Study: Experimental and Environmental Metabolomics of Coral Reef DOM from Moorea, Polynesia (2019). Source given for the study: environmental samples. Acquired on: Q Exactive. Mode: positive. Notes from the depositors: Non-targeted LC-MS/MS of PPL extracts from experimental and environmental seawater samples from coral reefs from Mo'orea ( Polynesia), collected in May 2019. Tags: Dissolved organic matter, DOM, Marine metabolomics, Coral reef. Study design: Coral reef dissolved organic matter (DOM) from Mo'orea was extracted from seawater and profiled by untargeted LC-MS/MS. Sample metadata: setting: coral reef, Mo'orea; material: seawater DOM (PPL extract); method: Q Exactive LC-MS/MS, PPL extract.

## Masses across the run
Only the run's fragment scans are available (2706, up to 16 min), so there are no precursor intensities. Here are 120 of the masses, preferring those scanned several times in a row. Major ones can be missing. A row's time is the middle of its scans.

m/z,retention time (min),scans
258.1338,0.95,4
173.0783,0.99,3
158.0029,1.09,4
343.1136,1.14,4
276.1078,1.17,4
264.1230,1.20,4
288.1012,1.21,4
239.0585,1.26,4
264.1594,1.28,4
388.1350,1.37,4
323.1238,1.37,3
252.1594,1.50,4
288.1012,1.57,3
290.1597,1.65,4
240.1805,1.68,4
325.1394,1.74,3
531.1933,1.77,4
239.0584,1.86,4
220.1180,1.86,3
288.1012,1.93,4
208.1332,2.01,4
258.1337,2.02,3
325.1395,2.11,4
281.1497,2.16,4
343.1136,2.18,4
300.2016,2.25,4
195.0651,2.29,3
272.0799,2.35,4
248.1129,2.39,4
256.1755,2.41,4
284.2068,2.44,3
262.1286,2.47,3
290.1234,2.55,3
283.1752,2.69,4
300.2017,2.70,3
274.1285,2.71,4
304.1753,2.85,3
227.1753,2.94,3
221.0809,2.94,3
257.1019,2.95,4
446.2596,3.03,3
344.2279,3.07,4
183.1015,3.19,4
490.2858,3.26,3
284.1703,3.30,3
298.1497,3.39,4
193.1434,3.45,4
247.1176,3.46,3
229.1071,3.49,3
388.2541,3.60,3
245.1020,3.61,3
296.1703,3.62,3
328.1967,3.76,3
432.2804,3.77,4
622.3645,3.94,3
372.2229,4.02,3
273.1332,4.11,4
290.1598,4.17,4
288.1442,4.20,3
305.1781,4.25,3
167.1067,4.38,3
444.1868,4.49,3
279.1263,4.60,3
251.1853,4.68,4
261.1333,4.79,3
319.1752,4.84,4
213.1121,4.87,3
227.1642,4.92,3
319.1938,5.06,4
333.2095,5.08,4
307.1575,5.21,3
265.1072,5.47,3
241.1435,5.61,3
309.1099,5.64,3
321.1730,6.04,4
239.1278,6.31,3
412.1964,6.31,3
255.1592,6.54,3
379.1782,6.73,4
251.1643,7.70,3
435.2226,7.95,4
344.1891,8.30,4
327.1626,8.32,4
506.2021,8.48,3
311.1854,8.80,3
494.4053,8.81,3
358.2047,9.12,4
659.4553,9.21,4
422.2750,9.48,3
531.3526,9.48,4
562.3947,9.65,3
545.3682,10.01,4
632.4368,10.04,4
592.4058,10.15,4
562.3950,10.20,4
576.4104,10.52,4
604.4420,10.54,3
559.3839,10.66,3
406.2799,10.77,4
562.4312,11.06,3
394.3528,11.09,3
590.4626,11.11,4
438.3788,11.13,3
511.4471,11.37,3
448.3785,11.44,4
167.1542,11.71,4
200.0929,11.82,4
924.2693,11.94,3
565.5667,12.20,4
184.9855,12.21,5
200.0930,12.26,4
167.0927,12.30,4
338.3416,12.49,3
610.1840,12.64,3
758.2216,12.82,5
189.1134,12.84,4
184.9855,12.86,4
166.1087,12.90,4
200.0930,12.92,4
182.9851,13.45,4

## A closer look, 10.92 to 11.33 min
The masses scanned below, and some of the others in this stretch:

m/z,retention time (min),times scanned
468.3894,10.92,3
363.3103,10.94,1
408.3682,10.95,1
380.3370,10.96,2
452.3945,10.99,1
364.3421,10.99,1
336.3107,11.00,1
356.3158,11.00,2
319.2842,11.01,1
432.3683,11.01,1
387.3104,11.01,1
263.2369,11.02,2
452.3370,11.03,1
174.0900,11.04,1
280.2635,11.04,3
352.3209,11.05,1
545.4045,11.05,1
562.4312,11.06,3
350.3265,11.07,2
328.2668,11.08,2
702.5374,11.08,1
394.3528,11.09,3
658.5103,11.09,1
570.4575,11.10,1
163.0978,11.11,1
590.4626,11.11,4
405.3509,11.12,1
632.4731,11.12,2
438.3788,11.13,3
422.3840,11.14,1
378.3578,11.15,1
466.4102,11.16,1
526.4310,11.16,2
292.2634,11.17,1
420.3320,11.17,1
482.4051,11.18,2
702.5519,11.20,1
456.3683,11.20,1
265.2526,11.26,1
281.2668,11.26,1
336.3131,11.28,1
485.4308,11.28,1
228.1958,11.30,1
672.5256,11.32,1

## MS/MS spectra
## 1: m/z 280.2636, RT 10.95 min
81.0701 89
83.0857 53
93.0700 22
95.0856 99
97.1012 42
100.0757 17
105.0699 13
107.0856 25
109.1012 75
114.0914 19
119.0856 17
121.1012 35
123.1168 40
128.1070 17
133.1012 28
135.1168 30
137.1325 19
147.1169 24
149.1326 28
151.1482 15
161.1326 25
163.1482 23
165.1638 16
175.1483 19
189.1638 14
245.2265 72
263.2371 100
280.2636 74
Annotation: Composition C18H34NO+; not identified further. Estimated probability 0.99. Class: Fatty Acyls.
Peak formulas, by exact mass:
- m/z 81.0701 C6H9+
- m/z 83.0857 C6H11+
- m/z 93.0700 C7H9+
- m/z 95.0856 C7H11+
- m/z 97.1012 C7H13+
- m/z 100.0757 C5H10NO+
- m/z 105.0699 C8H9+
- m/z 107.0856 C8H11+
- m/z 109.1012 C8H13+
- m/z 114.0914 C6H12NO+
- m/z 119.0856 C9H11+
- m/z 123.1168 C9H15+
- m/z 128.1070 C7H14NO+
- m/z 133.1012 C10H13+
- m/z 135.1168 C10H15+
- m/z 137.1325 C10H17+
- m/z 147.1169 C11H15+
- m/z 149.1326 C11H17+
- m/z 151.1482 C11H19+
- m/z 163.1482 C12H19+
- m/z 165.1638 C12H21+
- m/z 245.2265 C18H29+ loss of H2O + NH3
- m/z 263.2371 C18H31O+ loss of NH3
- m/z 280.2636 C18H34NO+ (precursor)

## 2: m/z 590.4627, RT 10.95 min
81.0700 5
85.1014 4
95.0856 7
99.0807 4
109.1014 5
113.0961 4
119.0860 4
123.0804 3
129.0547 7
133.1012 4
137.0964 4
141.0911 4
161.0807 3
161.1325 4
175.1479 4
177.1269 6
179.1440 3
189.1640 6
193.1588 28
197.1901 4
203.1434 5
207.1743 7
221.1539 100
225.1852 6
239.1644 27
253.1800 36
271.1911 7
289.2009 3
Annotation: Candidate ion formulas, none certain: C32H64NO8+, score 0.87. If right, neutral C32H60O8, [M+NH4]+. Assuming C32H64NO8+: assigned ions: 271.1911 C15H27O4+, 253.1800 C15H25O3+, 239.1644 C14H23O3+, 225.1852 C14H25O2+, 221.1539 C14H21O2+, 207.1743 C14H23O+, 203.1434 C14H19O+, 193.1588 C13H21O+, 189.1640 C14H21+, 177.1269 C12H17O+, 141.0911 C8H13O2+, 137.0964 C9H13O+, 129.0547 C6H9O3+, 109.1014 C8H13+, 95.0856 C7H11+, 81.0700 C6H9+.

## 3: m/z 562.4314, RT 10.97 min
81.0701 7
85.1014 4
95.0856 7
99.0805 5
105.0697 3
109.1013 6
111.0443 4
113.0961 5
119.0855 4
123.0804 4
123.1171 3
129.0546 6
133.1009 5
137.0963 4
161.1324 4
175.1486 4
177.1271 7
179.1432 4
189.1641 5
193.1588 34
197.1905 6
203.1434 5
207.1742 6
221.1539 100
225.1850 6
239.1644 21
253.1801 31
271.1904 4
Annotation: C30H60NO8+; most likely C30H56O8 as [M+NH4]+. No structure assigned. Estimated probability 0.94.
Peak formulas, by exact mass:
- m/z 81.0701 C6H9+
- m/z 85.1014 C6H13+
- m/z 95.0856 C7H11+
- m/z 99.0805 C6H11O+
- m/z 109.1013 C8H13+
- m/z 113.0961 C7H13O+
- m/z 119.0855 C9H11+
- m/z 123.0804 C8H11O+
- m/z 129.0546 C6H9O3+
- m/z 133.1009 C10H13+
- m/z 161.1324 C12H17+
- m/z 175.1486 C13H19+
- m/z 177.1271 C12H17O+
- m/z 179.1432 C12H19O+
- m/z 189.1641 C14H21+
- m/z 193.1588 C13H21O+
- m/z 197.1905 C13H25O+
- m/z 203.1434 C14H19O+
- m/z 207.1742 C14H23O+
- m/z 221.1539 C14H21O2+
- m/z 225.1850 C14H25O2+
- m/z 239.1644 C14H23O3+
- m/z 253.1801 C15H25O3+

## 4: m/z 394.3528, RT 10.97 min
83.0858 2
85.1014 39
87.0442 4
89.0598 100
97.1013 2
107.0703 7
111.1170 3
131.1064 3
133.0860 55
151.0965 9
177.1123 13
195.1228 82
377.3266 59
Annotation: C21H48NO5+; most likely C21H44O5 as [M+NH4]+. No structure assigned. Estimated probability 0.94. Class: Organooxygen compounds.
Possible structures for C21H44O5 [M+NH4]+ (probability):
- 2-[2-[2-(2-tridecoxyethoxy)ethoxy]ethoxy]ethanol, CCCCCCCCCCCCCOCCOCCOCCOCCO, p=0.13
- 2-[2-[2-(2-tridecan-7-yloxyethoxy)ethoxy]ethoxy]ethanol, CCCCCCC(CCCCCC)OCCOCCOCCOCCO, p=0.06
- CCCCCCCCCCCC(C)OCCOCCOCCOCCO (in silico), p=0.04
- none of these, p=0.77
Peak formulas, by exact mass:
- m/z 85.1014 C6H13+
- m/z 107.0703 C4H11O3+
- m/z 151.0965 C6H15O4+
- m/z 195.1228 C8H19O5+
- m/z 377.3266 C21H45O5+ loss of NH3

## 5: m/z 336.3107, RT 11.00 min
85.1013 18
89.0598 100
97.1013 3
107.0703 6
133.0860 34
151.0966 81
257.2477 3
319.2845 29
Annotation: Likely Triethylene Glycol Monododecyl Ether, CCCCCCCCCCCCOCCOCCOCCO or a close isomer (C18H38O4, [M+NH4]+). Estimated probability 0.72. Class: Organooxygen compounds.
Peak formulas, by exact mass:
- m/z 85.1013 C6H13+
- m/z 107.0703 C4H11O3+
- m/z 151.0966 C6H15O4+
- m/z 319.2845 C18H39O4+ loss of NH3

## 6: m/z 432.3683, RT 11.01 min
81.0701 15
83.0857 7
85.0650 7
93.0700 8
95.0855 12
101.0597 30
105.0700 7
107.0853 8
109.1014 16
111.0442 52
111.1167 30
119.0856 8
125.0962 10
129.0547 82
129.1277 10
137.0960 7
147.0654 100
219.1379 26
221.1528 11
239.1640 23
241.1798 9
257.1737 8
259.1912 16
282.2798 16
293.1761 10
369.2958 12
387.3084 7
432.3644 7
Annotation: C24H50NO5+; most likely C24H46O5 as [M+NH4]+. No structure assigned. Estimated probability 0.97. Class: Fatty Acyls.
Peak formulas, by exact mass:
- m/z 81.0701 C6H9+
- m/z 83.0857 C6H11+
- m/z 85.0650 C5H9O+
- m/z 93.0700 C7H9+
- m/z 95.0855 C7H11+
- m/z 101.0597 C5H9O2+
- m/z 105.0700 C8H9+
- m/z 107.0853 C8H11+
- m/z 109.1014 C8H13+
- m/z 111.0442 C6H7O2+
- m/z 111.1167 C8H15+
- m/z 119.0856 C9H11+
- m/z 125.0962 C8H13O+
- m/z 129.0547 C6H9O3+
- m/z 129.1277 C8H17O+
- m/z 137.0960 C9H13O+
- m/z 147.0654 C6H11O4+
- m/z 219.1379 C14H19O2+
- m/z 221.1528 C14H21O2+
- m/z 259.1912 C14H27O4+
- m/z 282.2798 C18H36NO+
- m/z 432.3644 C24H50NO5+ (precursor)

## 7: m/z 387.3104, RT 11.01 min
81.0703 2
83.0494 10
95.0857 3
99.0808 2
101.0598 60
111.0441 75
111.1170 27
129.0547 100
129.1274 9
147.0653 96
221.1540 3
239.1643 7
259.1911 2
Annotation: C22H43O5+; most likely C22H42O5 as [M+H]+. No structure assigned. Estimated probability 0.97. Class: Fatty Acyls.
Peak formulas, by exact mass:
- m/z 83.0494 C5H7O+
- m/z 101.0598 C5H9O2+
- m/z 111.0441 C6H7O2+
- m/z 111.1170 C8H15+
- m/z 129.0547 C6H9O3+
- m/z 129.1274 C8H17O+
- m/z 147.0653 C6H11O4+

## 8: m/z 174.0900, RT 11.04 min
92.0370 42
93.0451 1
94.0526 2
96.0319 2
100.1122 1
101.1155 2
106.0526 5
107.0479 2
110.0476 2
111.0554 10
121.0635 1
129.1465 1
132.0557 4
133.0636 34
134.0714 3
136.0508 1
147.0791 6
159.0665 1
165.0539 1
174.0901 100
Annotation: Mass differences fit HCN to 147.0791. Small ions: 134.0714 C7H8N3+, 132.0557 C7H6N3+.

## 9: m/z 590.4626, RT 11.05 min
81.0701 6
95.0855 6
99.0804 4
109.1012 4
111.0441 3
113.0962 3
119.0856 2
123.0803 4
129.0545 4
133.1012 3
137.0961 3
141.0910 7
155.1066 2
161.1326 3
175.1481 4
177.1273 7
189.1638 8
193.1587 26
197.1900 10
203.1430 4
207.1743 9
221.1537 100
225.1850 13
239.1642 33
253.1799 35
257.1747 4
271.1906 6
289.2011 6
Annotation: Candidate ion formulas, none certain: C32H64NO8+, score 0.89. If right, neutral C32H60O8, [M+NH4]+. Assuming C32H64NO8+: fragments: 289.2011 C15H29O5+, 271.1906 C15H27O4+, 253.1799 C15H25O3+, 239.1642 C14H23O3+, 225.1850 C14H25O2+, 221.1537 C14H21O2+, 207.1743 C14H23O+, 197.1900 C13H25O+, 193.1587 C13H21O+, 189.1638 C14H21+, 177.1273 C12H17O+, 141.0910 C8H13O2+, 99.0804 C6H11O+, 95.0855 C7H11+, 81.0701 C6H9+.

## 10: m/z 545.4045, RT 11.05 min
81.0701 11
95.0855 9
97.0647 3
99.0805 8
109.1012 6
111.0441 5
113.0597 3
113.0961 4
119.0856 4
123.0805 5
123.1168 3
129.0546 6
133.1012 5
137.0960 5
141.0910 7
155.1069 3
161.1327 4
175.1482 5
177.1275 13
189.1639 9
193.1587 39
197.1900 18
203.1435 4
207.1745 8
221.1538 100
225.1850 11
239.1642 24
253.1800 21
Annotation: Comes out with scan 3, and together they fit one molecule, C30H56O8, as [M+NH4]+ there and [M+H]+ here. So this ion is probably C30H57O8+.
Peak formulas, by exact mass:
- m/z 81.0701 C6H9+
- m/z 95.0855 C7H11+
- m/z 99.0805 C6H11O+
- m/z 109.1012 C8H13+
- m/z 111.0441 C6H7O2+
- m/z 113.0961 C7H13O+
- m/z 119.0856 C9H11+
- m/z 123.0805 C8H11O+
- m/z 129.0546 C6H9O3+
- m/z 133.1012 C10H13+
- m/z 137.0960 C9H13O+
- m/z 141.0910 C8H13O2+
- m/z 161.1327 C12H17+
- m/z 175.1482 C13H19+
- m/z 177.1275 C12H17O+
- m/z 189.1639 C14H21+
- m/z 193.1587 C13H21O+
- m/z 197.1900 C13H25O+
- m/z 207.1745 C14H23O+
- m/z 221.1538 C14H21O2+
- m/z 225.1850 C14H25O2+
- m/z 239.1642 C14H23O3+
- m/z 253.1800 C15H25O3+

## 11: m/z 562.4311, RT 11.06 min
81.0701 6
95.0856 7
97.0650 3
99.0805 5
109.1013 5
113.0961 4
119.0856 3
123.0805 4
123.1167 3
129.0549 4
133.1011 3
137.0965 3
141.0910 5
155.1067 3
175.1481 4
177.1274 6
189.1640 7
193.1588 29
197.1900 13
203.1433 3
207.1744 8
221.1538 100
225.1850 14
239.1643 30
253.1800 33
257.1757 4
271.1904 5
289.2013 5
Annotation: C30H60NO8+; most likely C30H56O8 as [M+NH4]+. No structure assigned. Estimated probability 0.94.
Peak formulas, by exact mass:
- m/z 81.0701 C6H9+
- m/z 95.0856 C7H11+
- m/z 99.0805 C6H11O+
- m/z 109.1013 C8H13+
- m/z 123.0805 C8H11O+
- m/z 129.0549 C6H9O3+
- m/z 141.0910 C8H13O2+
- m/z 177.1274 C12H17O+
- m/z 189.1640 C14H21+
- m/z 193.1588 C13H21O+
- m/z 197.1900 C13H25O+
- m/z 207.1744 C14H23O+
- m/z 221.1538 C14H21O2+
- m/z 225.1850 C14H25O2+
- m/z 239.1643 C14H23O3+
- m/z 253.1800 C15H25O3+
- m/z 271.1904 C15H27O4+
- m/z 289.2013 C15H29O5+

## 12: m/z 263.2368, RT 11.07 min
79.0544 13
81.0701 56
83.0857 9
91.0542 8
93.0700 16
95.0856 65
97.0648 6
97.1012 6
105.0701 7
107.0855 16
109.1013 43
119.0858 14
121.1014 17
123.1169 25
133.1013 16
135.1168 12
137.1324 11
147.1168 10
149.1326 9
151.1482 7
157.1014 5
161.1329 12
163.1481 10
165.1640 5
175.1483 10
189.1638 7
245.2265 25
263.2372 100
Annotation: Composition C18H31O+; not identified further. Estimated probability 1.00.
Peak formulas, by exact mass:
- m/z 79.0544 C6H7+
- m/z 81.0701 C6H9+
- m/z 83.0857 C6H11+
- m/z 91.0542 C7H7+
- m/z 93.0700 C7H9+
- m/z 95.0856 C7H11+
- m/z 97.0648 C6H9O+
- m/z 97.1012 C7H13+
- m/z 105.0701 C8H9+
- m/z 107.0855 C8H11+
- m/z 109.1013 C8H13+
- m/z 119.0858 C9H11+
- m/z 123.1169 C9H15+
- m/z 133.1013 C10H13+
- m/z 135.1168 C10H15+
- m/z 137.1324 C10H17+
- m/z 147.1168 C11H15+
- m/z 149.1326 C11H17+
- m/z 151.1482 C11H19+
- m/z 161.1329 C12H17+
- m/z 163.1481 C12H19+
- m/z 165.1640 C12H21+ loss of C6H10O
- m/z 175.1483 C13H19+ loss of C5H12O
- m/z 189.1638 C14H21+ loss of C4H10O
- m/z 245.2265 C18H29+ loss of H2O
- m/z 263.2372 C18H31O+ (precursor)

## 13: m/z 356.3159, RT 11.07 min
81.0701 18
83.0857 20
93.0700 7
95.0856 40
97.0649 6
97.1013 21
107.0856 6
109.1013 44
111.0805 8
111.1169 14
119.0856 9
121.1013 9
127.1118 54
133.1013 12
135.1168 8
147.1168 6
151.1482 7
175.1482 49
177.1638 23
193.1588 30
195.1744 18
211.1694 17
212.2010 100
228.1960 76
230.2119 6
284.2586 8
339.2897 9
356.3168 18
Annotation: Composition C21H42NO3+; not identified further. Estimated probability 0.94.
Peak formulas, by exact mass:
- m/z 81.0701 C6H9+
- m/z 83.0857 C6H11+
- m/z 93.0700 C7H9+
- m/z 95.0856 C7H11+
- m/z 97.0649 C6H9O+
- m/z 97.1013 C7H13+
- m/z 107.0856 C8H11+
- m/z 109.1013 C8H13+
- m/z 111.0805 C7H11O+
- m/z 111.1169 C8H15+
- m/z 119.0856 C9H11+
- m/z 127.1118 C8H15O+
- m/z 133.1013 C10H13+
- m/z 135.1168 C10H15+
- m/z 147.1168 C11H15+
- m/z 151.1482 C11H19+
- m/z 175.1482 C13H19+
- m/z 177.1638 C13H21+
- m/z 193.1588 C13H21O+
- m/z 195.1744 C13H23O+
- m/z 211.1694 C13H23O2+
- m/z 212.2010 C13H26NO+
- m/z 228.1960 C13H26NO2+
- m/z 230.2119 C13H28NO2+
- m/z 284.2586 C17H34NO2+ loss of C4H8O
- m/z 339.2897 C21H39O3+ loss of NH3
- m/z 356.3168 C21H42NO3+ (precursor)

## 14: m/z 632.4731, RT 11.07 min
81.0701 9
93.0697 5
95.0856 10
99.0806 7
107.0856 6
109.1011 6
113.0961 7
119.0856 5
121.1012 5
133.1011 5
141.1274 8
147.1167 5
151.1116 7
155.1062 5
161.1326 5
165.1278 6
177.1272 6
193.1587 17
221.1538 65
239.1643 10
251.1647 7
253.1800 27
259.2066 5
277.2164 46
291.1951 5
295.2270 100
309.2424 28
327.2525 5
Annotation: Ion formula probably C34H66NO9+. Estimated probability 0.56.
Peak formulas, by exact mass:
- m/z 81.0701 C6H9+
- m/z 93.0697 C7H9+
- m/z 95.0856 C7H11+
- m/z 99.0806 C6H11O+
- m/z 107.0856 C8H11+
- m/z 109.1011 C8H13+
- m/z 113.0961 C7H13O+
- m/z 119.0856 C9H11+
- m/z 133.1011 C10H13+
- m/z 141.1274 C9H17O+
- m/z 147.1167 C11H15+
- m/z 151.1116 C10H15O+
- m/z 155.1062 C9H15O2+
- m/z 161.1326 C12H17+
- m/z 165.1278 C11H17O+
- m/z 177.1272 C12H17O+
- m/z 193.1587 C13H21O+
- m/z 221.1538 C14H21O2+
- m/z 239.1643 C14H23O3+
- m/z 251.1647 C15H23O3+
- m/z 253.1800 C15H25O3+
- m/z 259.2066 C18H27O+
- m/z 277.2164 C18H29O2+
- m/z 291.1951 C18H27O3+
- m/z 295.2270 C18H31O3+
- m/z 309.2424 C19H33O3+
- m/z 327.2525 C19H35O4+

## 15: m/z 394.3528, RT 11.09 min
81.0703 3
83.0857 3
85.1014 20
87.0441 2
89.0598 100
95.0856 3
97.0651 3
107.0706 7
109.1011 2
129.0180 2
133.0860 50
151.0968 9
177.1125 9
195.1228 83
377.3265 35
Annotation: C21H48NO5+; most likely C21H44O5 as [M+NH4]+. No structure assigned. Estimated probability 0.95. Class: Organooxygen compounds.
Possible structures for C21H44O5 [M+NH4]+ (probability):
- 2-[2-[2-(2-tridecoxyethoxy)ethoxy]ethoxy]ethanol, CCCCCCCCCCCCCOCCOCCOCCOCCO, p=0.13
- 2-[2-[2-(2-tridecan-7-yloxyethoxy)ethoxy]ethoxy]ethanol, CCCCCCC(CCCCCC)OCCOCCOCCOCCO, p=0.06
- CCCCCCCCCCCC(C)OCCOCCOCCOCCO (in silico), p=0.04
- none of these, p=0.77
Peak formulas, by exact mass:
- m/z 85.1014 C6H13+
- m/z 107.0706 C4H11O3+
- m/z 151.0968 C6H15O4+
- m/z 195.1228 C8H19O5+
- m/z 377.3265 C21H45O5+ loss of NH3

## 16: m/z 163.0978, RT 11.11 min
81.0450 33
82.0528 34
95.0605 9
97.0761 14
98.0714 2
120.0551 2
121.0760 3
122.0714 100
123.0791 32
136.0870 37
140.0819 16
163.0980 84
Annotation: Composition C8H11N4+; not identified further. Estimated probability 1.00.
Peak formulas, by exact mass:
- m/z 81.0450 C4H5N2+ loss of C4H6N2
- m/z 95.0605 C5H7N2+ loss of C3H4N2
- m/z 97.0761 C5H9N2+ loss of C3H2N2
- m/z 122.0714 C6H8N3+ loss of C2H3N
- m/z 123.0791 C6H9N3+•
- m/z 136.0870 C7H10N3+ loss of HCN
- m/z 163.0980 C8H11N4+ (precursor)

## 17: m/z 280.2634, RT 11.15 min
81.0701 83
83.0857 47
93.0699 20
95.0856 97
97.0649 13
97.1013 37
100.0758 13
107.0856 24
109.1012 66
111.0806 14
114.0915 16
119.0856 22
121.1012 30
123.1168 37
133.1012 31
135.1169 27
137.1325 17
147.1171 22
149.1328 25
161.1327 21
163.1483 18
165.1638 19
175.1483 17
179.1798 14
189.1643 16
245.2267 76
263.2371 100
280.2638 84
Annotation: Composition C18H34NO+; not identified further. Estimated probability 1.00. Class: Fatty Acyls.
Peak formulas, by exact mass:
- m/z 81.0701 C6H9+
- m/z 83.0857 C6H11+
- m/z 93.0699 C7H9+
- m/z 95.0856 C7H11+
- m/z 97.0649 C6H9O+
- m/z 97.1013 C7H13+
- m/z 100.0758 C5H10NO+
- m/z 107.0856 C8H11+
- m/z 109.1012 C8H13+
- m/z 111.0806 C7H11O+
- m/z 114.0915 C6H12NO+
- m/z 119.0856 C9H11+
- m/z 123.1168 C9H15+
- m/z 133.1012 C10H13+
- m/z 135.1169 C10H15+
- m/z 137.1325 C10H17+
- m/z 147.1171 C11H15+
- m/z 149.1328 C11H17+
- m/z 163.1483 C12H19+
- m/z 165.1638 C12H21+
- m/z 179.1798 C13H23+
- m/z 245.2267 C18H29+ loss of H2O + NH3
- m/z 263.2371 C18H31O+ loss of NH3
- m/z 280.2638 C18H34NO+ (precursor)

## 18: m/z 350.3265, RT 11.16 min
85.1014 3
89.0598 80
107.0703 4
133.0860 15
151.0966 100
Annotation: [M+NH4]+ of C19H40O4; a weak lead is 2-[2-(2-tridecoxyethoxy)ethoxy]ethanol, CCCCCCCCCCCCCOCCOCCOCCO or something close to it. Estimated probability 0.50. Class: Organooxygen compounds.
Peak formulas, by exact mass:
- m/z 107.0703 C4H11O3+
- m/z 151.0966 C6H15O4+

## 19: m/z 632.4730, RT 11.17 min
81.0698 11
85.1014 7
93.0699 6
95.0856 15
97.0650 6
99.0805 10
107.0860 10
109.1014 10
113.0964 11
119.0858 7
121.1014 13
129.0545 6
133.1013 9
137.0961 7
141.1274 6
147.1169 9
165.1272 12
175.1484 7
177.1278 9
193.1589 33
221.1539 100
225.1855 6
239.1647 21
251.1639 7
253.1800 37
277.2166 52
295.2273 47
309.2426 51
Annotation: Ion formula probably C34H66NO9+. Estimated probability 0.56.
Peak formulas, by exact mass:
- m/z 81.0698 C6H9+
- m/z 85.1014 C6H13+
- m/z 93.0699 C7H9+
- m/z 95.0856 C7H11+
- m/z 97.0650 C6H9O+
- m/z 99.0805 C6H11O+
- m/z 107.0860 C8H11+
- m/z 109.1014 C8H13+
- m/z 113.0964 C7H13O+
- m/z 119.0858 C9H11+
- m/z 129.0545 C6H9O3+
- m/z 133.1013 C10H13+
- m/z 137.0961 C9H13O+
- m/z 141.1274 C9H17O+
- m/z 147.1169 C11H15+
- m/z 165.1272 C11H17O+
- m/z 175.1484 C13H19+
- m/z 177.1278 C12H17O+
- m/z 193.1589 C13H21O+
- m/z 221.1539 C14H21O2+
- m/z 225.1855 C14H25O2+
- m/z 239.1647 C14H23O3+
- m/z 251.1639 C15H23O3+
- m/z 253.1800 C15H25O3+
- m/z 277.2166 C18H29O2+
- m/z 295.2273 C18H31O3+
- m/z 309.2426 C19H33O3+

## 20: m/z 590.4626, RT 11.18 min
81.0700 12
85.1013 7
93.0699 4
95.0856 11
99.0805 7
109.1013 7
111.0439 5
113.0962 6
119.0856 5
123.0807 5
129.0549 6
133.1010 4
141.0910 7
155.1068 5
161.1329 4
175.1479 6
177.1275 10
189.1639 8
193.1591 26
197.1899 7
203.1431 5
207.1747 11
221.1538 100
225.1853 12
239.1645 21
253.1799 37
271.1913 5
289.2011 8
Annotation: Candidate ion formulas, none certain: C32H64NO8+, score 0.90. If right, neutral C32H60O8, [M+NH4]+. Assuming C32H64NO8+: assigned ions: 289.2011 C15H29O5+, 271.1913 C15H27O4+, 253.1799 C15H25O3+, 239.1645 C14H23O3+, 225.1853 C14H25O2+, 221.1538 C14H21O2+, 207.1747 C14H23O+, 203.1431 C14H19O+, 197.1899 C13H25O+, 193.1591 C13H21O+, 189.1639 C14H21+, 177.1275 C12H17O+, 175.1479 C13H19+, 161.1329 C12H17+, 155.1068 C9H15O2+, 141.0910 C8H13O2+, 133.1010 C10H13+, 129.0549 C6H9O3+, 123.0807 C8H11O+, 119.0856 C9H11+, 113.0962 C7H13O+, 111.0439 C6H7O2+, 109.1013 C8H13+, 99.0805 C6H11O+, 95.0856 C7H11+, 85.1013 C6H13+, 81.0700 C6H9+.

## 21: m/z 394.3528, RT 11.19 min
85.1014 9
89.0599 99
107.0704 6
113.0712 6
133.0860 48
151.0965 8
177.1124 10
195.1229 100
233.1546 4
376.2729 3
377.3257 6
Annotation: C21H48NO5+; most likely C21H44O5 as [M+NH4]+. No structure assigned. Estimated probability 0.97. Class: Organooxygen compounds.
Possible structures for C21H44O5 [M+NH4]+ (probability):
- 2-[2-[2-(2-tridecoxyethoxy)ethoxy]ethoxy]ethanol, CCCCCCCCCCCCCOCCOCCOCCOCCO, p=0.13
- 2-[2-[2-(2-tridecan-7-yloxyethoxy)ethoxy]ethoxy]ethanol, CCCCCCC(CCCCCC)OCCOCCOCCOCCO, p=0.06
- CCCCCCCCCCCC(C)OCCOCCOCCOCCO (in silico), p=0.04
- none of these, p=0.77
Peak formulas, by exact mass:
- m/z 85.1014 C6H13+
- m/z 107.0704 C4H11O3+
- m/z 151.0965 C6H15O4+
- m/z 195.1229 C8H19O5+
- m/z 377.3257 C21H45O5+ loss of NH3

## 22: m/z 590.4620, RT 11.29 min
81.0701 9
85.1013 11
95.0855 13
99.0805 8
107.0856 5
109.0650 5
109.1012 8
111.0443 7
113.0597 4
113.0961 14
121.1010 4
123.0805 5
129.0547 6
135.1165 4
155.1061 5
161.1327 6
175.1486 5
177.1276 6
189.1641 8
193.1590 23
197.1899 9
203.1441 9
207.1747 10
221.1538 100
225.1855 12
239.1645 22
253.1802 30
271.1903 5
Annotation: Ion formula probably C30H65NNaO8+. This ion alone may not settle the call. Estimated probability 0.74.
Peak formulas, by exact mass:
- m/z 81.0701 C6H9+
- m/z 85.1013 C6H13+
- m/z 95.0855 C7H11+
- m/z 99.0805 C6H11O+
- m/z 107.0856 C8H11+
- m/z 109.0650 C7H9O+
- m/z 109.1012 C8H13+
- m/z 111.0443 C6H7O2+
- m/z 113.0597 C6H9O2+
- m/z 113.0961 C7H13O+
- m/z 123.0805 C8H11O+
- m/z 129.0547 C6H9O3+
- m/z 135.1165 C10H15+
- m/z 155.1061 C9H15O2+
- m/z 161.1327 C12H17+
- m/z 175.1486 C13H19+
- m/z 177.1276 C12H17O+
- m/z 189.1641 C14H21+
- m/z 193.1590 C13H21O+
- m/z 197.1899 C13H25O+
- m/z 203.1441 C14H19O+
- m/z 207.1747 C14H23O+
- m/z 221.1538 C14H21O2+
- m/z 225.1855 C14H25O2+
- m/z 239.1645 C14H23O3+
- m/z 253.1802 C15H25O3+
- m/z 271.1903 C15H27O4+

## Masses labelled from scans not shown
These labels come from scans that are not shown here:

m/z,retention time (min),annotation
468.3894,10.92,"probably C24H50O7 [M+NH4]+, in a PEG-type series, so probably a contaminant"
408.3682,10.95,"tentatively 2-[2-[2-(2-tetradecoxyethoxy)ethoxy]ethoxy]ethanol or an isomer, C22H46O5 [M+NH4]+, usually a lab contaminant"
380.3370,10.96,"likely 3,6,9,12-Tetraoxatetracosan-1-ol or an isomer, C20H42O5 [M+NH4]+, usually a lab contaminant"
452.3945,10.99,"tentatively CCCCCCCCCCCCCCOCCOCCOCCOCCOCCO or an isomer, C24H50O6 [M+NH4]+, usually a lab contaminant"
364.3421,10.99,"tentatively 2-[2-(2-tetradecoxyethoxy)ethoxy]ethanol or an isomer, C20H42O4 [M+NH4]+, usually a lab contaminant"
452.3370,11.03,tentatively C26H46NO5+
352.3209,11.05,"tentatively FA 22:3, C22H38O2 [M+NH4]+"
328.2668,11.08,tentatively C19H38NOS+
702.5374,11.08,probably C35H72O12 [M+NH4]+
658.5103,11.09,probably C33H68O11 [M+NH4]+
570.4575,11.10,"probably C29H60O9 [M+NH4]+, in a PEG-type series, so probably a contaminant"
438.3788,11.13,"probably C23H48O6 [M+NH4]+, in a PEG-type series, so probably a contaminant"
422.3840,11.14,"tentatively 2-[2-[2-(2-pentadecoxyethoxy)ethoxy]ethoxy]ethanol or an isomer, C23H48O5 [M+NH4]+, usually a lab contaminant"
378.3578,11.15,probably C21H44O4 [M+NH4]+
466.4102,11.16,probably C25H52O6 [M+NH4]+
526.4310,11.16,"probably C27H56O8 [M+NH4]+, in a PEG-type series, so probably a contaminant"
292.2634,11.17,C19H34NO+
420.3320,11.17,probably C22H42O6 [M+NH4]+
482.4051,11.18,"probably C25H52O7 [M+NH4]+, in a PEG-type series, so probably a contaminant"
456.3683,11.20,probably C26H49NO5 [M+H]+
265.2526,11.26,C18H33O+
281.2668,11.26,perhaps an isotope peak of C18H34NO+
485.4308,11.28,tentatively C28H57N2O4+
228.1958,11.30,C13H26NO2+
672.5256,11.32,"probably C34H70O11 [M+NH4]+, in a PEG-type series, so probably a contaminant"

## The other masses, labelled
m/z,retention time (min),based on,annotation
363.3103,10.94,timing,"probably [M+H]+ of the molecule that gives 380.3370 (likely 3,6,9,12-Tetraoxatetracosan-1-ol or an isomer), usually a lab contaminant"
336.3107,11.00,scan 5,"likely Triethylene Glycol Monododecyl Ether or an isomer, C18H38O4 [M+NH4]+, usually a lab contaminant"
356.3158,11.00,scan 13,C21H42NO3+
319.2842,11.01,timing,"probably [M+H]+ of the molecule that gives 336.3107 (likely Triethylene Glycol Monododecyl Ether or an isomer), usually a lab contaminant"
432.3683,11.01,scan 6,probably C24H46O5 [M+NH4]+
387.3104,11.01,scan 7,probably C22H42O5 [M+H]+
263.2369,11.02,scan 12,C18H31O+
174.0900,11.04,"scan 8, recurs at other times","not assigned (perhaps background, or a peak's tail)"
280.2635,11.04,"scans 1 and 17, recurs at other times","C18H34NO+ (perhaps background, or a peak's tail)"
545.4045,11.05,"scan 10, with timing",probably [M+H]+ of the molecule that gives 562.4312 (C30H56O8)
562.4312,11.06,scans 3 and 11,probably C30H56O8 [M+NH4]+
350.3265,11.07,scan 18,"tentatively 2-[2-(2-tridecoxyethoxy)ethoxy]ethanol or an isomer, C19H40O4 [M+NH4]+, usually a lab contaminant"
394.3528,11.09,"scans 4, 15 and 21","probably C21H44O5 [M+NH4]+, in a PEG-type series, so probably a contaminant"
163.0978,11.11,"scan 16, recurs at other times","C8H11N4+ (perhaps background, or a peak's tail)"
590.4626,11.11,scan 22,tentatively C30H65NNaO8+
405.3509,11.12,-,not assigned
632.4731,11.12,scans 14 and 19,tentatively C34H66NO9+
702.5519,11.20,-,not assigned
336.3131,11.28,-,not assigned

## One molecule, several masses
- At 10.96 min, 2 masses probably come from one molecule, likely 3,6,9,12-Tetraoxatetracosan-1-ol or an isomer (C20H42O5), usually a lab contaminant: 380.3370 [M+NH4]+ and 363.3103 [M+H]+.
- At 11.00 min, 2 masses probably come from one molecule, likely Triethylene Glycol Monododecyl Ether or an isomer (C18H38O4), usually a lab contaminant: 336.3107 [M+NH4]+ and 319.2842 [M+H]+.
- At 11.06 min, 2 masses probably come from one molecule, C30H56O8: 562.4312 [M+NH4]+ and 545.4045 [M+H]+.